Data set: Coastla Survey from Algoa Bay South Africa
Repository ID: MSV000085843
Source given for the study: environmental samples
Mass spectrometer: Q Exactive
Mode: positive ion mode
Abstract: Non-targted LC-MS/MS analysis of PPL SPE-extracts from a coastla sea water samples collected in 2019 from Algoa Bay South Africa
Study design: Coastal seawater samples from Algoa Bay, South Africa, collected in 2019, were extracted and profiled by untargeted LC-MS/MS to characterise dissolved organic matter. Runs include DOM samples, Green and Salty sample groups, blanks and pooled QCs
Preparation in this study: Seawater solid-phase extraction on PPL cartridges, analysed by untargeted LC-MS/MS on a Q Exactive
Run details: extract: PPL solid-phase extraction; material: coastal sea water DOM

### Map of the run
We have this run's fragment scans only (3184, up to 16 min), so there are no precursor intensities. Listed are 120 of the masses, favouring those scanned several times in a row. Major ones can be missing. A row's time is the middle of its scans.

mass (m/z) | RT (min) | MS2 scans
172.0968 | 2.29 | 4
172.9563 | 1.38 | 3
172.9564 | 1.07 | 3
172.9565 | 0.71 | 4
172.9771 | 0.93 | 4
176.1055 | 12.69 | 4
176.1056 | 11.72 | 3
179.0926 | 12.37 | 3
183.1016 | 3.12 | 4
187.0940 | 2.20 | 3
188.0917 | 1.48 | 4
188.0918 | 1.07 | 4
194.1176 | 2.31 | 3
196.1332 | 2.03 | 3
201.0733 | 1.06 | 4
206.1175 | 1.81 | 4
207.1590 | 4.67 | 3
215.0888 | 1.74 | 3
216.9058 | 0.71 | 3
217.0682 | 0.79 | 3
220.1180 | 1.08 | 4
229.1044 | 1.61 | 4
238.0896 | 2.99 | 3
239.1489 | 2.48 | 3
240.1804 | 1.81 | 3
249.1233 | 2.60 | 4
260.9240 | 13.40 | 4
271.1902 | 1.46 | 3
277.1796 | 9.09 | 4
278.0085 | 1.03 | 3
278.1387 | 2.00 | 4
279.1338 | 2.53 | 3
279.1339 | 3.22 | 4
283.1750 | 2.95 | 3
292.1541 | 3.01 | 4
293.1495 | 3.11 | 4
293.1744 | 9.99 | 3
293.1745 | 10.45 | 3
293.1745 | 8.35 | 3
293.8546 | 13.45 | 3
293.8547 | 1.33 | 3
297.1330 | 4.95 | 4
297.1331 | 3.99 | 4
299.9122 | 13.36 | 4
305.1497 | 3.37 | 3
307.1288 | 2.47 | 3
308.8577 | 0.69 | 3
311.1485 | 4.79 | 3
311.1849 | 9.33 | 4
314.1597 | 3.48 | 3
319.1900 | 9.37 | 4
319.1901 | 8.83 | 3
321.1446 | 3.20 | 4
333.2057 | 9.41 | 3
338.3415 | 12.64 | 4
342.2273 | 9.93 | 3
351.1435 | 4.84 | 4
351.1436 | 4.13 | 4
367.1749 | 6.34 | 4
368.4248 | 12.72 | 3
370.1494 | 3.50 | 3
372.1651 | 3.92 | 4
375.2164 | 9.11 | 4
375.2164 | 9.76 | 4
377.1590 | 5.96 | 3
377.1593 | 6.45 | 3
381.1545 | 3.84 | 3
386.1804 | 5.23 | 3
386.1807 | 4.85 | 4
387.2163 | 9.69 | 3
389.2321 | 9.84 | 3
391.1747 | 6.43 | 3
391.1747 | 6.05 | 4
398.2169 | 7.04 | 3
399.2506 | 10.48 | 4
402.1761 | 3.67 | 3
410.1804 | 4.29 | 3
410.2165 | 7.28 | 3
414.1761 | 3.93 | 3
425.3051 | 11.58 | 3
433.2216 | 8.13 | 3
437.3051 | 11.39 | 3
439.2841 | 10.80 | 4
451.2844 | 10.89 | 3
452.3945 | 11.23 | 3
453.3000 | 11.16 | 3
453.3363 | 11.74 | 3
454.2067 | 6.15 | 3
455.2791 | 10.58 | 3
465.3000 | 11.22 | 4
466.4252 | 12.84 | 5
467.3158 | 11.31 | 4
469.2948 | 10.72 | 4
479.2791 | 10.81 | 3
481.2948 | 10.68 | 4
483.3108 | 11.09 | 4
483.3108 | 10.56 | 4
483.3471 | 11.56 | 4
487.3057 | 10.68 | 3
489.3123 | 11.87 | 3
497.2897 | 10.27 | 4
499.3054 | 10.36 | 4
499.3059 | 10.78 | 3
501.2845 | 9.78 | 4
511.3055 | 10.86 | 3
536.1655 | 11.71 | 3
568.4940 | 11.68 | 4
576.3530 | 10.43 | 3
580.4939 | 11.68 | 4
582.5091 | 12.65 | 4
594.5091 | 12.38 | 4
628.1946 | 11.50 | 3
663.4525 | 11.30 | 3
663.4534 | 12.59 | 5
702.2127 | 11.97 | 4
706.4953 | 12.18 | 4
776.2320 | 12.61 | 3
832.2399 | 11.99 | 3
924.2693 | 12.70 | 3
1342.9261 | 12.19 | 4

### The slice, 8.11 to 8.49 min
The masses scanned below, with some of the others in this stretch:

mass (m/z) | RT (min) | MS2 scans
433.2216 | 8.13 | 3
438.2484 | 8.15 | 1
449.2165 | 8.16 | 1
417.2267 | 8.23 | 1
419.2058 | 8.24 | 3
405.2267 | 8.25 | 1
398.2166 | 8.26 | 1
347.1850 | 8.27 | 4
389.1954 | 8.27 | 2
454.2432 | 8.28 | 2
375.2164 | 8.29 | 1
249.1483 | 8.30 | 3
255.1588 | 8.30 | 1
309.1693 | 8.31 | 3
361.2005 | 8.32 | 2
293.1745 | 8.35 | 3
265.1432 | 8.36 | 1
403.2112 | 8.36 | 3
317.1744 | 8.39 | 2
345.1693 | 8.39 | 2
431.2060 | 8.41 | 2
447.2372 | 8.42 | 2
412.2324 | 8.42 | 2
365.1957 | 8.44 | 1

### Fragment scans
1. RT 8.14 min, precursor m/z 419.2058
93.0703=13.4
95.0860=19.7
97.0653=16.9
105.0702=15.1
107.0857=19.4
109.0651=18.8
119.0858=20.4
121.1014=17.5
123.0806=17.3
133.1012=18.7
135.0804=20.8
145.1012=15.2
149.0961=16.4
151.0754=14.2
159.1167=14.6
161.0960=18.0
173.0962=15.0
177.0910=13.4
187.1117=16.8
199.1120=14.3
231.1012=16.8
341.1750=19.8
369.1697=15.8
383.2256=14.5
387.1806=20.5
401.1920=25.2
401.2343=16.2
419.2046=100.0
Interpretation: Ion formula probably C23H31O7+. Estimated probability 0.90.
Annotated peaks:
93.0703 C7H9+
95.0860 C7H11+
97.0653 C6H9O+
105.0702 C8H9+
107.0857 C8H11+
109.0651 C7H9O+
119.0858 C9H11+
151.0754 C9H11O2+
177.0910 C11H13O2+
199.1120 C14H15O+
231.1012 C14H15O3+
341.1750 C21H25O4+ loss of C2H6O3
369.1697 C22H25O5+
387.1806 C22H27O6+ loss of CH4O
419.2046 C23H31O7+ precursor

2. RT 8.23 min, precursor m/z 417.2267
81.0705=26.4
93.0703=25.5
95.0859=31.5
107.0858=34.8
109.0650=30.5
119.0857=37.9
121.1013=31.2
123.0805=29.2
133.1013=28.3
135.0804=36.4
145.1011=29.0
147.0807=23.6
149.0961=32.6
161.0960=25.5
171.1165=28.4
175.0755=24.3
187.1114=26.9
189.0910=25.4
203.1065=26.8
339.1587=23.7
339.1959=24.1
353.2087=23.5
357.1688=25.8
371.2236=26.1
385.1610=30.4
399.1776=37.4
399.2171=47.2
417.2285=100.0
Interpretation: The ion is C24H33O6+. Estimated probability 1.00.
Annotated peaks:
81.0705 C6H9+
93.0703 C7H9+
95.0859 C7H11+
107.0858 C8H11+
109.0650 C7H9O+
119.0857 C9H11+
147.0807 C10H11O+
171.1165 C13H15+
175.0755 C11H11O2+
189.0910 C12H13O2+
203.1065 C13H15O2+
339.1587 C21H23O4+
339.1959 C22H27O3+ loss of C2H6O3
399.2171 C24H31O5+ loss of H2O
417.2285 C24H33O6+ precursor

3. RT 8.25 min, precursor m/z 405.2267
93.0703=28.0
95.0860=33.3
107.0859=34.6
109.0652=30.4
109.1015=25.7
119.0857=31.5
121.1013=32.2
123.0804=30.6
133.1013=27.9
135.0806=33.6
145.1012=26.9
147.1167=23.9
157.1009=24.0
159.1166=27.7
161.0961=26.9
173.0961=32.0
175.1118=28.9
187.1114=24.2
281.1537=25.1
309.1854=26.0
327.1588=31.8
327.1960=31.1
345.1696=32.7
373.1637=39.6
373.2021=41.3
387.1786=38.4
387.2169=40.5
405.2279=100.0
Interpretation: Likely formula C23H32O6 ([M+H]+, ion C23H33O6+). Estimated probability 0.71.
Annotated peaks:
93.0703 C7H9+
95.0860 C7H11+
107.0859 C8H11+
109.0652 C7H9O+
109.1015 C8H13+
119.0857 C9H11+
147.1167 C11H15+
309.1854 C21H25O2+
327.1588 C20H23O4+
327.1960 C21H27O3+ loss of C2H6O3
345.1696 C20H25O5+ loss of C3H8O
373.2021 C22H29O5+ loss of CH4O
387.2169 C23H31O5+ loss of H2O
405.2279 C23H33O6+ precursor

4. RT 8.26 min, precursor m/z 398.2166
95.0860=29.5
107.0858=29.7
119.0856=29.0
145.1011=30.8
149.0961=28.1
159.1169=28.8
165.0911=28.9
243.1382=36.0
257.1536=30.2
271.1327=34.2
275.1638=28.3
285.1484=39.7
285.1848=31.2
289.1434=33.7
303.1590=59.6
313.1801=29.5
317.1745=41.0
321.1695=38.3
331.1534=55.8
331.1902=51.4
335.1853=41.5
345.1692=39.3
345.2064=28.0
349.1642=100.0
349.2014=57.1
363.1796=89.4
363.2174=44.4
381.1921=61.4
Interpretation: Likely formula C20H28O7 ([M+NH4]+, ion C20H32NO7+). Estimated probability 0.95.
Annotated peaks:
95.0860 C7H11+
107.0858 C8H11+
119.0856 C9H11+
165.0911 C10H13O2+
257.1536 C17H21O2+
271.1327 C17H19O3+
275.1638 C17H23O3+
285.1484 C18H21O3+
285.1848 C19H25O2+
289.1434 C17H21O4+
303.1590 C18H23O4+
317.1745 C19H25O4+
321.1695 C18H25O5+ loss of C2H7NO2
335.1853 C19H27O5+ loss of CH5NO2
345.1692 C20H25O5+ loss of 2 H2O + NH3
349.1642 C19H25O6+
381.1921 C20H29O7+ loss of NH3

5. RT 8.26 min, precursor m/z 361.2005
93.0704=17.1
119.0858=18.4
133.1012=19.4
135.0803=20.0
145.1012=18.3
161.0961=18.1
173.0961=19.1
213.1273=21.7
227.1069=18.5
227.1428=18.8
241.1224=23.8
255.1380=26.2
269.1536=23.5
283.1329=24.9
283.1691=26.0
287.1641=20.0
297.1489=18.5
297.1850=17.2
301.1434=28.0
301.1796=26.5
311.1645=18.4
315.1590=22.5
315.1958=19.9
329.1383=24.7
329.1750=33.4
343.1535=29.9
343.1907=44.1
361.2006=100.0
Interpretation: The ion is C21H29O5+. Estimated probability 1.00.
Annotated peaks:
93.0704 C7H9+
119.0858 C9H11+
213.1273 C15H17O+
227.1069 C15H15O2+
227.1428 C16H19O+
241.1224 C16H17O2+
255.1380 C17H19O2+
269.1536 C18H21O2+ loss of C3H8O3
283.1329 C18H19O3+
283.1691 C19H23O2+ loss of C2H6O3
287.1641 C18H23O3+ loss of C3H6O2
297.1489 C19H21O3+
297.1850 C20H25O2+ loss of CH2O2 + H2O
301.1434 C18H21O4+ loss of C3H8O
301.1796 C19H25O3+ loss of C2H4O2
311.1645 C20H23O3+
315.1590 C19H23O4+ loss of C2H6O
315.1958 C20H27O3+ loss of CH2O2
329.1750 C20H25O4+ loss of CH4O
343.1907 C21H27O4+ loss of H2O
361.2006 C21H29O5+ precursor

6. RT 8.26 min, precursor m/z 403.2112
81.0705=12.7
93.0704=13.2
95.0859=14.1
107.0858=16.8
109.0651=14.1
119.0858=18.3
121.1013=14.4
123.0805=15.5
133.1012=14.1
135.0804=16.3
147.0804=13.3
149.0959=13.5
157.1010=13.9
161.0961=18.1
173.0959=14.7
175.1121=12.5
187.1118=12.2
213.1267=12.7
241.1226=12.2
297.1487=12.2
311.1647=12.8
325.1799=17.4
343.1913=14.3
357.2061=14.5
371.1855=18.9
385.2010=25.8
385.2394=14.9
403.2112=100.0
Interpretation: The ion is C23H31O6+. Estimated probability 1.00.
Annotated peaks:
81.0705 C6H9+
93.0704 C7H9+
95.0859 C7H11+
107.0858 C8H11+
109.0651 C7H9O+
119.0858 C9H11+
147.0804 C10H11O+
213.1267 C15H17O+
241.1226 C16H17O2+
297.1487 C19H21O3+
311.1647 C20H23O3+ loss of C3H8O3
325.1799 C21H25O3+ loss of C2H6O3
343.1913 C21H27O4+ loss of C2H4O2
357.2061 C22H29O4+ loss of CH2O2
371.1855 C22H27O5+ loss of CH4O
385.2010 C23H29O5+ loss of H2O
403.2112 C23H31O6+ precursor

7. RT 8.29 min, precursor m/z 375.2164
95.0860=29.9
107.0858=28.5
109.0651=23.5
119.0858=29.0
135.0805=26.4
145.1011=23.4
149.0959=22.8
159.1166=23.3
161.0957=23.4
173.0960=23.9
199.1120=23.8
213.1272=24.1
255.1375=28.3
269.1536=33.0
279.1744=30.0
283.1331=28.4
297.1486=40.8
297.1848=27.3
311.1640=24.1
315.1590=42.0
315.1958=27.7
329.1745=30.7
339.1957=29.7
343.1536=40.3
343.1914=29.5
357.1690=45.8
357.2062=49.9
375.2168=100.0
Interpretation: The ion is C22H31O5+. Estimated probability 1.00.
Annotated peaks:
95.0860 C7H11+
107.0858 C8H11+
109.0651 C7H9O+
119.0858 C9H11+
199.1120 C14H15O+
213.1272 C15H17O+
255.1375 C17H19O2+
269.1536 C18H21O2+
279.1744 C20H23O+
297.1486 C19H21O3+
297.1848 C20H25O2+ loss of C2H6O3
311.1640 C20H23O3+
315.1590 C19H23O4+ loss of C3H8O
315.1958 C20H27O3+ loss of C2H4O2
329.1745 C20H25O4+ loss of C2H6O
339.1957 C22H27O3+ loss of 2 H2O
343.1914 C21H27O4+ loss of CH4O
357.2062 C22H29O4+ loss of H2O
375.2168 C22H31O5+ precursor
Possible structures for C22H30O5 [M+H]+ (probability):
COC1=CC(C)C2CC3OC(=O)CC4C(C)=C(OC)CC(C2(C)C1=O)C34C, p=6%
CC1CC2(C)C(=CC1=O)CCC1C2C(=O)CC2(C)C1CCC2(O)C(=O)CO, p=6%
none of these, p=88%

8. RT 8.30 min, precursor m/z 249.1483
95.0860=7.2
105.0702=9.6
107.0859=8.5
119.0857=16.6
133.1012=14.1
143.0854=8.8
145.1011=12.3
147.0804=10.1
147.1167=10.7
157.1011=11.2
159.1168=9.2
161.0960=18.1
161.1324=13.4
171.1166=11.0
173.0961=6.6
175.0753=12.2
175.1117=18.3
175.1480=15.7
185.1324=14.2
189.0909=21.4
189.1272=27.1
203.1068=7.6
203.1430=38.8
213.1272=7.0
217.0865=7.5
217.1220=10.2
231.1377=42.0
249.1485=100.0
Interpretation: Likely formula C15H20O3 ([M+H]+, ion C15H21O3+). Estimated probability 0.81. Likely class: Prenol lipids.
Annotated peaks:
95.0860 C7H11+
105.0702 C8H9+
107.0859 C8H11+
119.0857 C9H11+
143.0854 C11H11+
147.0804 C10H11O+
147.1167 C11H15+
161.1324 C12H17+ loss of C3H4O3
171.1166 C13H15+ loss of C2H6O3
175.0753 C11H11O2+ loss of C4H10O
175.1480 C13H19+ loss of C2H2O3
185.1324 C14H17+ loss of CH2O2 + H2O
189.0909 C12H13O2+ loss of C3H8O
189.1272 C13H17O+ loss of C2H4O2
203.1068 C13H15O2+ loss of C2H6O
203.1430 C14H19O+ loss of CH2O2
213.1272 C15H17O+ loss of 2 H2O
217.1220 C14H17O2+ loss of CH4O
231.1377 C15H19O2+ loss of H2O
249.1485 C15H21O3+ precursor

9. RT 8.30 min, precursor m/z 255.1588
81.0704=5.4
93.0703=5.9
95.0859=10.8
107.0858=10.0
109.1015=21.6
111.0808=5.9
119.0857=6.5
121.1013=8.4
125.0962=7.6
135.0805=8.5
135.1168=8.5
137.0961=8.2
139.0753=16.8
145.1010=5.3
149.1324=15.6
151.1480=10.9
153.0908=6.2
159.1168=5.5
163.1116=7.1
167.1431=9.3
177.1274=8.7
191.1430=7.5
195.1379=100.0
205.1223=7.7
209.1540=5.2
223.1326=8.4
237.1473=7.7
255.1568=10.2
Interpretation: Likely formula C14H22O4 ([M+H]+, ion C14H23O4+). Estimated probability 0.87.
Annotated peaks:
81.0704 C6H9+
93.0703 C7H9+
95.0859 C7H11+
107.0858 C8H11+
109.1015 C8H13+
111.0808 C7H11O+
119.0857 C9H11+
125.0962 C8H13O+
135.1168 C10H15+
137.0961 C9H13O+
139.0753 C8H11O2+
149.1324 C11H17+
151.1480 C11H19+
153.0908 C9H13O2+
163.1116 C11H15O+ loss of C3H8O3
167.1431 C11H19O+ loss of C3H4O3
177.1274 C12H17O+ loss of C2H6O3
191.1430 C13H19O+ loss of CH2O2 + H2O
195.1379 C12H19O2+ loss of C2H4O2
205.1223 C13H17O2+
209.1540 C13H21O2+ loss of CH2O2
223.1326 C13H19O3+ loss of CH4O
255.1568 C14H23O4+ precursor

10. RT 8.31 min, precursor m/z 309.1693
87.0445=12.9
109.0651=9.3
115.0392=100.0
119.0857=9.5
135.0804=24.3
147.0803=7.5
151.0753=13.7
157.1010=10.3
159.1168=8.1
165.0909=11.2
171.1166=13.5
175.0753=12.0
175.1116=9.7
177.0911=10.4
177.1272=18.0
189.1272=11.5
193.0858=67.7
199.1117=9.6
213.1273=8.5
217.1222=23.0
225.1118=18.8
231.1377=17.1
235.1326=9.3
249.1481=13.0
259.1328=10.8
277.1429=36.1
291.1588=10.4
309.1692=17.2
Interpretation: The ion is C17H25O5+. Estimated probability 1.00.
Annotated peaks:
87.0445 C4H7O2+
109.0651 C7H9O+
115.0392 C5H7O3+
119.0857 C9H11+
147.0803 C10H11O+
151.0753 C9H11O2+
165.0909 C10H13O2+
171.1166 C13H15+
175.0753 C11H11O2+
177.0911 C11H13O2+
177.1272 C12H17O+
189.1272 C13H17O+
193.0858 C11H13O3+
199.1117 C14H15O+
213.1273 C15H17O+
217.1222 C14H17O2+ loss of C3H8O3
225.1118 C12H17O4+ loss of C5H8O
231.1377 C15H19O2+ loss of C2H6O3
235.1326 C14H19O3+ loss of C3H6O2
249.1481 C15H21O3+ loss of C2H4O2
259.1328 C16H19O3+
277.1429 C16H21O4+ loss of CH4O
291.1588 C17H23O4+ loss of H2O
309.1692 C17H25O5+ precursor

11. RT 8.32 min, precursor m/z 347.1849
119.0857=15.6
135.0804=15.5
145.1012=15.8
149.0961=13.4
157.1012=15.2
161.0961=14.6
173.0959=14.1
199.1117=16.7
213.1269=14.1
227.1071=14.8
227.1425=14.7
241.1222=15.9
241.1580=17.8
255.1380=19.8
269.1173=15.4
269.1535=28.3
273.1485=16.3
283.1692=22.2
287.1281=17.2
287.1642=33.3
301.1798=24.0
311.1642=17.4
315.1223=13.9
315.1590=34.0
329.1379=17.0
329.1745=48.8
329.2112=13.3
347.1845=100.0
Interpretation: The ion is C20H27O5+. Estimated probability 1.00.
Annotated peaks:
119.0857 C9H11+
199.1117 C14H15O+
213.1269 C15H17O+
227.1071 C15H15O2+
227.1425 C16H19O+
241.1222 C16H17O2+
241.1580 C17H21O+
255.1380 C17H19O2+ loss of C3H8O3
269.1173 C17H17O3+
269.1535 C18H21O2+ loss of C2H6O3
273.1485 C17H21O3+ loss of C3H6O2
283.1692 C19H23O2+ loss of CH2O2 + H2O
287.1281 C17H19O4+ loss of C3H8O
287.1642 C18H23O3+ loss of C2H4O2
301.1798 C19H25O3+ loss of CH2O2
311.1642 C20H23O3+ loss of 2 H2O
315.1590 C19H23O4+ loss of CH4O
329.1745 C20H25O4+ loss of H2O
347.1845 C20H27O5+ precursor

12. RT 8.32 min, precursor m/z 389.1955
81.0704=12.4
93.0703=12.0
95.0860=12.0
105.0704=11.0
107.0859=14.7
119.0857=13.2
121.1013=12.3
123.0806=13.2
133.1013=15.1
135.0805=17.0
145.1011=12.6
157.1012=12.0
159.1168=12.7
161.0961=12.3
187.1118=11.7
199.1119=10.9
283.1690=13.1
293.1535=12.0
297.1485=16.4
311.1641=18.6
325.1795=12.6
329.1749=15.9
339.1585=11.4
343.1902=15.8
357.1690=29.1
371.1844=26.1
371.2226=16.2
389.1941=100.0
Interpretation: The ion is C22H29O6+. Estimated probability 1.00.
Annotated peaks:
81.0704 C6H9+
93.0703 C7H9+
95.0860 C7H11+
105.0704 C8H9+
107.0859 C8H11+
119.0857 C9H11+
199.1119 C14H15O+
283.1690 C19H23O2+
293.1535 C20H21O2+
297.1485 C19H21O3+ loss of C3H8O3
311.1641 C20H23O3+ loss of C2H6O3
325.1795 C21H25O3+ loss of CH2O2 + H2O
329.1749 C20H25O4+ loss of C2H4O2
339.1585 C21H23O4+
343.1902 C21H27O4+ loss of CH2O2
389.1941 C22H29O6+ precursor

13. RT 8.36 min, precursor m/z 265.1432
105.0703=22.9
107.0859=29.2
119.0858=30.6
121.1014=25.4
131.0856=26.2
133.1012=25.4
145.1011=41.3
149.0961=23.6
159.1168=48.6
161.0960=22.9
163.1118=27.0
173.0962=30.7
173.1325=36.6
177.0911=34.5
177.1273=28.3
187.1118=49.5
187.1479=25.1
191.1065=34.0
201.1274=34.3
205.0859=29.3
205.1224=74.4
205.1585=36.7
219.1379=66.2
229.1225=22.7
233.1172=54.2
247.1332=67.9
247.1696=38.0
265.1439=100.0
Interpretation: The ion is C15H21O4+. Estimated probability 1.00.
Annotated peaks:
105.0703 C8H9+
107.0859 C8H11+
119.0858 C9H11+
131.0856 C10H11+
163.1118 C11H15O+
173.1325 C13H17+ loss of C2H4O4
177.0911 C11H13O2+ loss of C4H8O2
177.1273 C12H17O+ loss of C3H4O3
187.1479 C14H19+ loss of CH2O4
191.1065 C12H15O2+ loss of C3H6O2
201.1274 C14H17O+ loss of CH2O2 + H2O
205.0859 C12H13O3+ loss of C3H8O
205.1224 C13H17O2+ loss of C2H4O2
219.1379 C14H19O2+ loss of CH2O2
229.1225 C15H17O2+ loss of 2 H2O
233.1172 C14H17O3+ loss of CH4O
247.1332 C15H19O3+ loss of H2O
265.1439 C15H21O4+ precursor

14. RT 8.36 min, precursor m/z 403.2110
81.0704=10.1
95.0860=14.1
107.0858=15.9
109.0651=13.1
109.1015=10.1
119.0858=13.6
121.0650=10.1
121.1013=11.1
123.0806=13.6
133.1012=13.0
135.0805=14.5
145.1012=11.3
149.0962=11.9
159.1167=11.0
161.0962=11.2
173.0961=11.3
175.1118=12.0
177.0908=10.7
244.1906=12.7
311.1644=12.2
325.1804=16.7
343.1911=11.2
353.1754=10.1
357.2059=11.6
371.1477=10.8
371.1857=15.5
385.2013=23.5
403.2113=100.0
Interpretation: The ion is C23H31O6+. Estimated probability 1.00.
Annotated peaks:
81.0704 C6H9+
95.0860 C7H11+
107.0858 C8H11+
109.0651 C7H9O+
109.1015 C8H13+
119.0858 C9H11+
121.0650 C8H9O+
177.0908 C11H13O2+
311.1644 C20H23O3+ loss of C3H8O3
325.1804 C21H25O3+ loss of C2H6O3
343.1911 C21H27O4+ loss of C2H4O2
353.1754 C22H25O4+
357.2059 C22H29O4+ loss of CH2O2
371.1857 C22H27O5+ loss of CH4O
385.2013 C23H29O5+ loss of H2O
403.2113 C23H31O6+ precursor

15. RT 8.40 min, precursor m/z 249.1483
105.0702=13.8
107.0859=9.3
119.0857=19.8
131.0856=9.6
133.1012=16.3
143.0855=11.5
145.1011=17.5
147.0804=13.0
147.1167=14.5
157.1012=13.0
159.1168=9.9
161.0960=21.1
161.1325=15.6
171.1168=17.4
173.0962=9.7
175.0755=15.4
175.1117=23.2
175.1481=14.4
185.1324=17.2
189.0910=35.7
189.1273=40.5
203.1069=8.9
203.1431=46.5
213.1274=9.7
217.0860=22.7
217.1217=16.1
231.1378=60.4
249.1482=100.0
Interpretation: The ion is C15H21O3+. Estimated probability 1.00.
Annotated peaks:
105.0702 C8H9+
107.0859 C8H11+
119.0857 C9H11+
131.0856 C10H11+
143.0855 C11H11+
147.0804 C10H11O+
147.1167 C11H15+
161.1325 C12H17+ loss of C3H4O3
171.1168 C13H15+ loss of C2H6O3
175.0755 C11H11O2+ loss of C4H10O
175.1481 C13H19+ loss of C2H2O3
185.1324 C14H17+ loss of CH2O2 + H2O
189.0910 C12H13O2+ loss of C3H8O
189.1273 C13H17O+ loss of C2H4O2
203.1069 C13H15O2+ loss of C2H6O
203.1431 C14H19O+ loss of CH2O2
213.1274 C15H17O+ loss of 2 H2O
217.1217 C14H17O2+ loss of CH4O
231.1378 C15H19O2+ loss of H2O
249.1482 C15H21O3+ precursor

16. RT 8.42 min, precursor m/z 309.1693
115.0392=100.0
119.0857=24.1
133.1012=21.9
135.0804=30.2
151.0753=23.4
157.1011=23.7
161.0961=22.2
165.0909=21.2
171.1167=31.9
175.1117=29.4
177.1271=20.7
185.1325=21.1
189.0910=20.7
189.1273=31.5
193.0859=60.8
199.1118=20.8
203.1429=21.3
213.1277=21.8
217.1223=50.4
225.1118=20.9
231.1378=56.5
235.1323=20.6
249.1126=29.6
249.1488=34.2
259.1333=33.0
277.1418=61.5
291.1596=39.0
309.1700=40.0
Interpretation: The ion is C17H25O5+. Estimated probability 1.00.
Annotated peaks:
115.0392 C5H7O3+
119.0857 C9H11+
151.0753 C9H11O2+
165.0909 C10H13O2+
171.1167 C13H15+
177.1271 C12H17O+
185.1325 C14H17+
189.0910 C12H13O2+
189.1273 C13H17O+
193.0859 C11H13O3+
199.1118 C14H15O+
203.1429 C14H19O+
213.1277 C15H17O+
217.1223 C14H17O2+ loss of C3H8O3
225.1118 C12H17O4+ loss of C5H8O
231.1378 C15H19O2+ loss of C2H6O3
235.1323 C14H19O3+ loss of C3H6O2
249.1126 C14H17O4+ loss of C3H8O
249.1488 C15H21O3+ loss of C2H4O2
259.1333 C16H19O3+
291.1596 C17H23O4+ loss of H2O
309.1700 C17H25O5+ precursor

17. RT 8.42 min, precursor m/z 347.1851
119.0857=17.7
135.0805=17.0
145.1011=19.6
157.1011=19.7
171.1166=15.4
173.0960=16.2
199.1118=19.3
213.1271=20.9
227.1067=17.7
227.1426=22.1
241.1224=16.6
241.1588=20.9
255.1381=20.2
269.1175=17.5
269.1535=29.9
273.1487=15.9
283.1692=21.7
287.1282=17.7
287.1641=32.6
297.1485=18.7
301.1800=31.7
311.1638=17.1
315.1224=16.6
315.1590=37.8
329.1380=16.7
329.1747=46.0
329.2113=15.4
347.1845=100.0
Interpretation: The ion is C20H27O5+. Estimated probability 0.99.
Annotated peaks:
119.0857 C9H11+
171.1166 C13H15+
199.1118 C14H15O+
213.1271 C15H17O+
227.1067 C15H15O2+
227.1426 C16H19O+
241.1224 C16H17O2+
241.1588 C17H21O+
255.1381 C17H19O2+ loss of C3H8O3
269.1175 C17H17O3+
269.1535 C18H21O2+ loss of C2H6O3
273.1487 C17H21O3+ loss of C3H6O2
283.1692 C19H23O2+ loss of CH2O2 + H2O
287.1282 C17H19O4+ loss of C3H8O
287.1641 C18H23O3+ loss of C2H4O2
297.1485 C19H21O3+
301.1800 C19H25O3+ loss of CH2O2
311.1638 C20H23O3+ loss of 2 H2O
315.1590 C19H23O4+ loss of CH4O
329.1747 C20H25O4+ loss of H2O
347.1845 C20H27O5+ precursor

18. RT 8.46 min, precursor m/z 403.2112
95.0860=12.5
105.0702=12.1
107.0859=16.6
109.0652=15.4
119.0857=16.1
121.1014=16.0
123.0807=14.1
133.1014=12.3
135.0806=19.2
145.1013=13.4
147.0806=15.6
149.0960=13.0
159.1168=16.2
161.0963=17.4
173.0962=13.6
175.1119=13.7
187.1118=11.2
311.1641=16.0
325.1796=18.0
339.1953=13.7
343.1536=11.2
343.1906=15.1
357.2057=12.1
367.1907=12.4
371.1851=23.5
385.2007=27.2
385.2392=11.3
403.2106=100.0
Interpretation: The ion is C23H31O6+. Estimated probability 1.00.
Annotated peaks:
95.0860 C7H11+
105.0702 C8H9+
107.0859 C8H11+
109.0652 C7H9O+
119.0857 C9H11+
147.0806 C10H11O+
311.1641 C20H23O3+ loss of C3H8O3
325.1796 C21H25O3+ loss of C2H6O3
339.1953 C22H27O3+ loss of CH2O2 + H2O
343.1536 C20H23O5+ loss of C3H8O
343.1906 C21H27O4+ loss of C2H4O2
357.2057 C22H29O4+ loss of CH2O2
367.1907 C23H27O4+ loss of 2 H2O
371.1851 C22H27O5+ loss of CH4O
385.2007 C23H29O5+ loss of H2O
403.2106 C23H31O6+ precursor

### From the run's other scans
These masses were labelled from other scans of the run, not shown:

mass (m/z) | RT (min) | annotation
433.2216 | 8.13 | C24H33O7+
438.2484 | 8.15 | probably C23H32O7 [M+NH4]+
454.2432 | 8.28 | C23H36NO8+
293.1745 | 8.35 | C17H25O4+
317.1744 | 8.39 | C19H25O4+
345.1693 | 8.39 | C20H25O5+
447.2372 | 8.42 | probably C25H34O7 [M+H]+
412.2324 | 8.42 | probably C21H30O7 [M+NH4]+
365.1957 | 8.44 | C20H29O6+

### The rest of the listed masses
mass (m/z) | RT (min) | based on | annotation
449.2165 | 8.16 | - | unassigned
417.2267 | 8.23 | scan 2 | C24H33O6+
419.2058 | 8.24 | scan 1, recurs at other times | tentatively C23H31O7+ (perhaps background, or a peak's tail)
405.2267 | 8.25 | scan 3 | probably C23H32O6 [M+H]+
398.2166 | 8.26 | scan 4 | probably C20H28O7 [M+NH4]+
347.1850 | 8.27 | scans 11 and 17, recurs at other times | C20H27O5+ (perhaps background, or a peak's tail)
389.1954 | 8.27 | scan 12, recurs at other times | C22H29O6+ (perhaps background, or a peak's tail)
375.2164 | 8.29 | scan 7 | C22H31O5+
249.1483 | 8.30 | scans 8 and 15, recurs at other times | probably C15H20O3 [M+H]+ (perhaps background, or a peak's tail)
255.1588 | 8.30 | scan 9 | probably C14H22O4 [M+H]+
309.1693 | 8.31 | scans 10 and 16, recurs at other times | C17H25O5+ (perhaps background, or a peak's tail)
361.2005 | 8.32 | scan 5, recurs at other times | C21H29O5+ (perhaps background, or a peak's tail)
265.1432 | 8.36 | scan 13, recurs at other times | C15H21O4+ (perhaps background, or a peak's tail)
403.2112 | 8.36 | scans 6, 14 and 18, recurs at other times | C23H31O6+ (perhaps background, or a peak's tail)
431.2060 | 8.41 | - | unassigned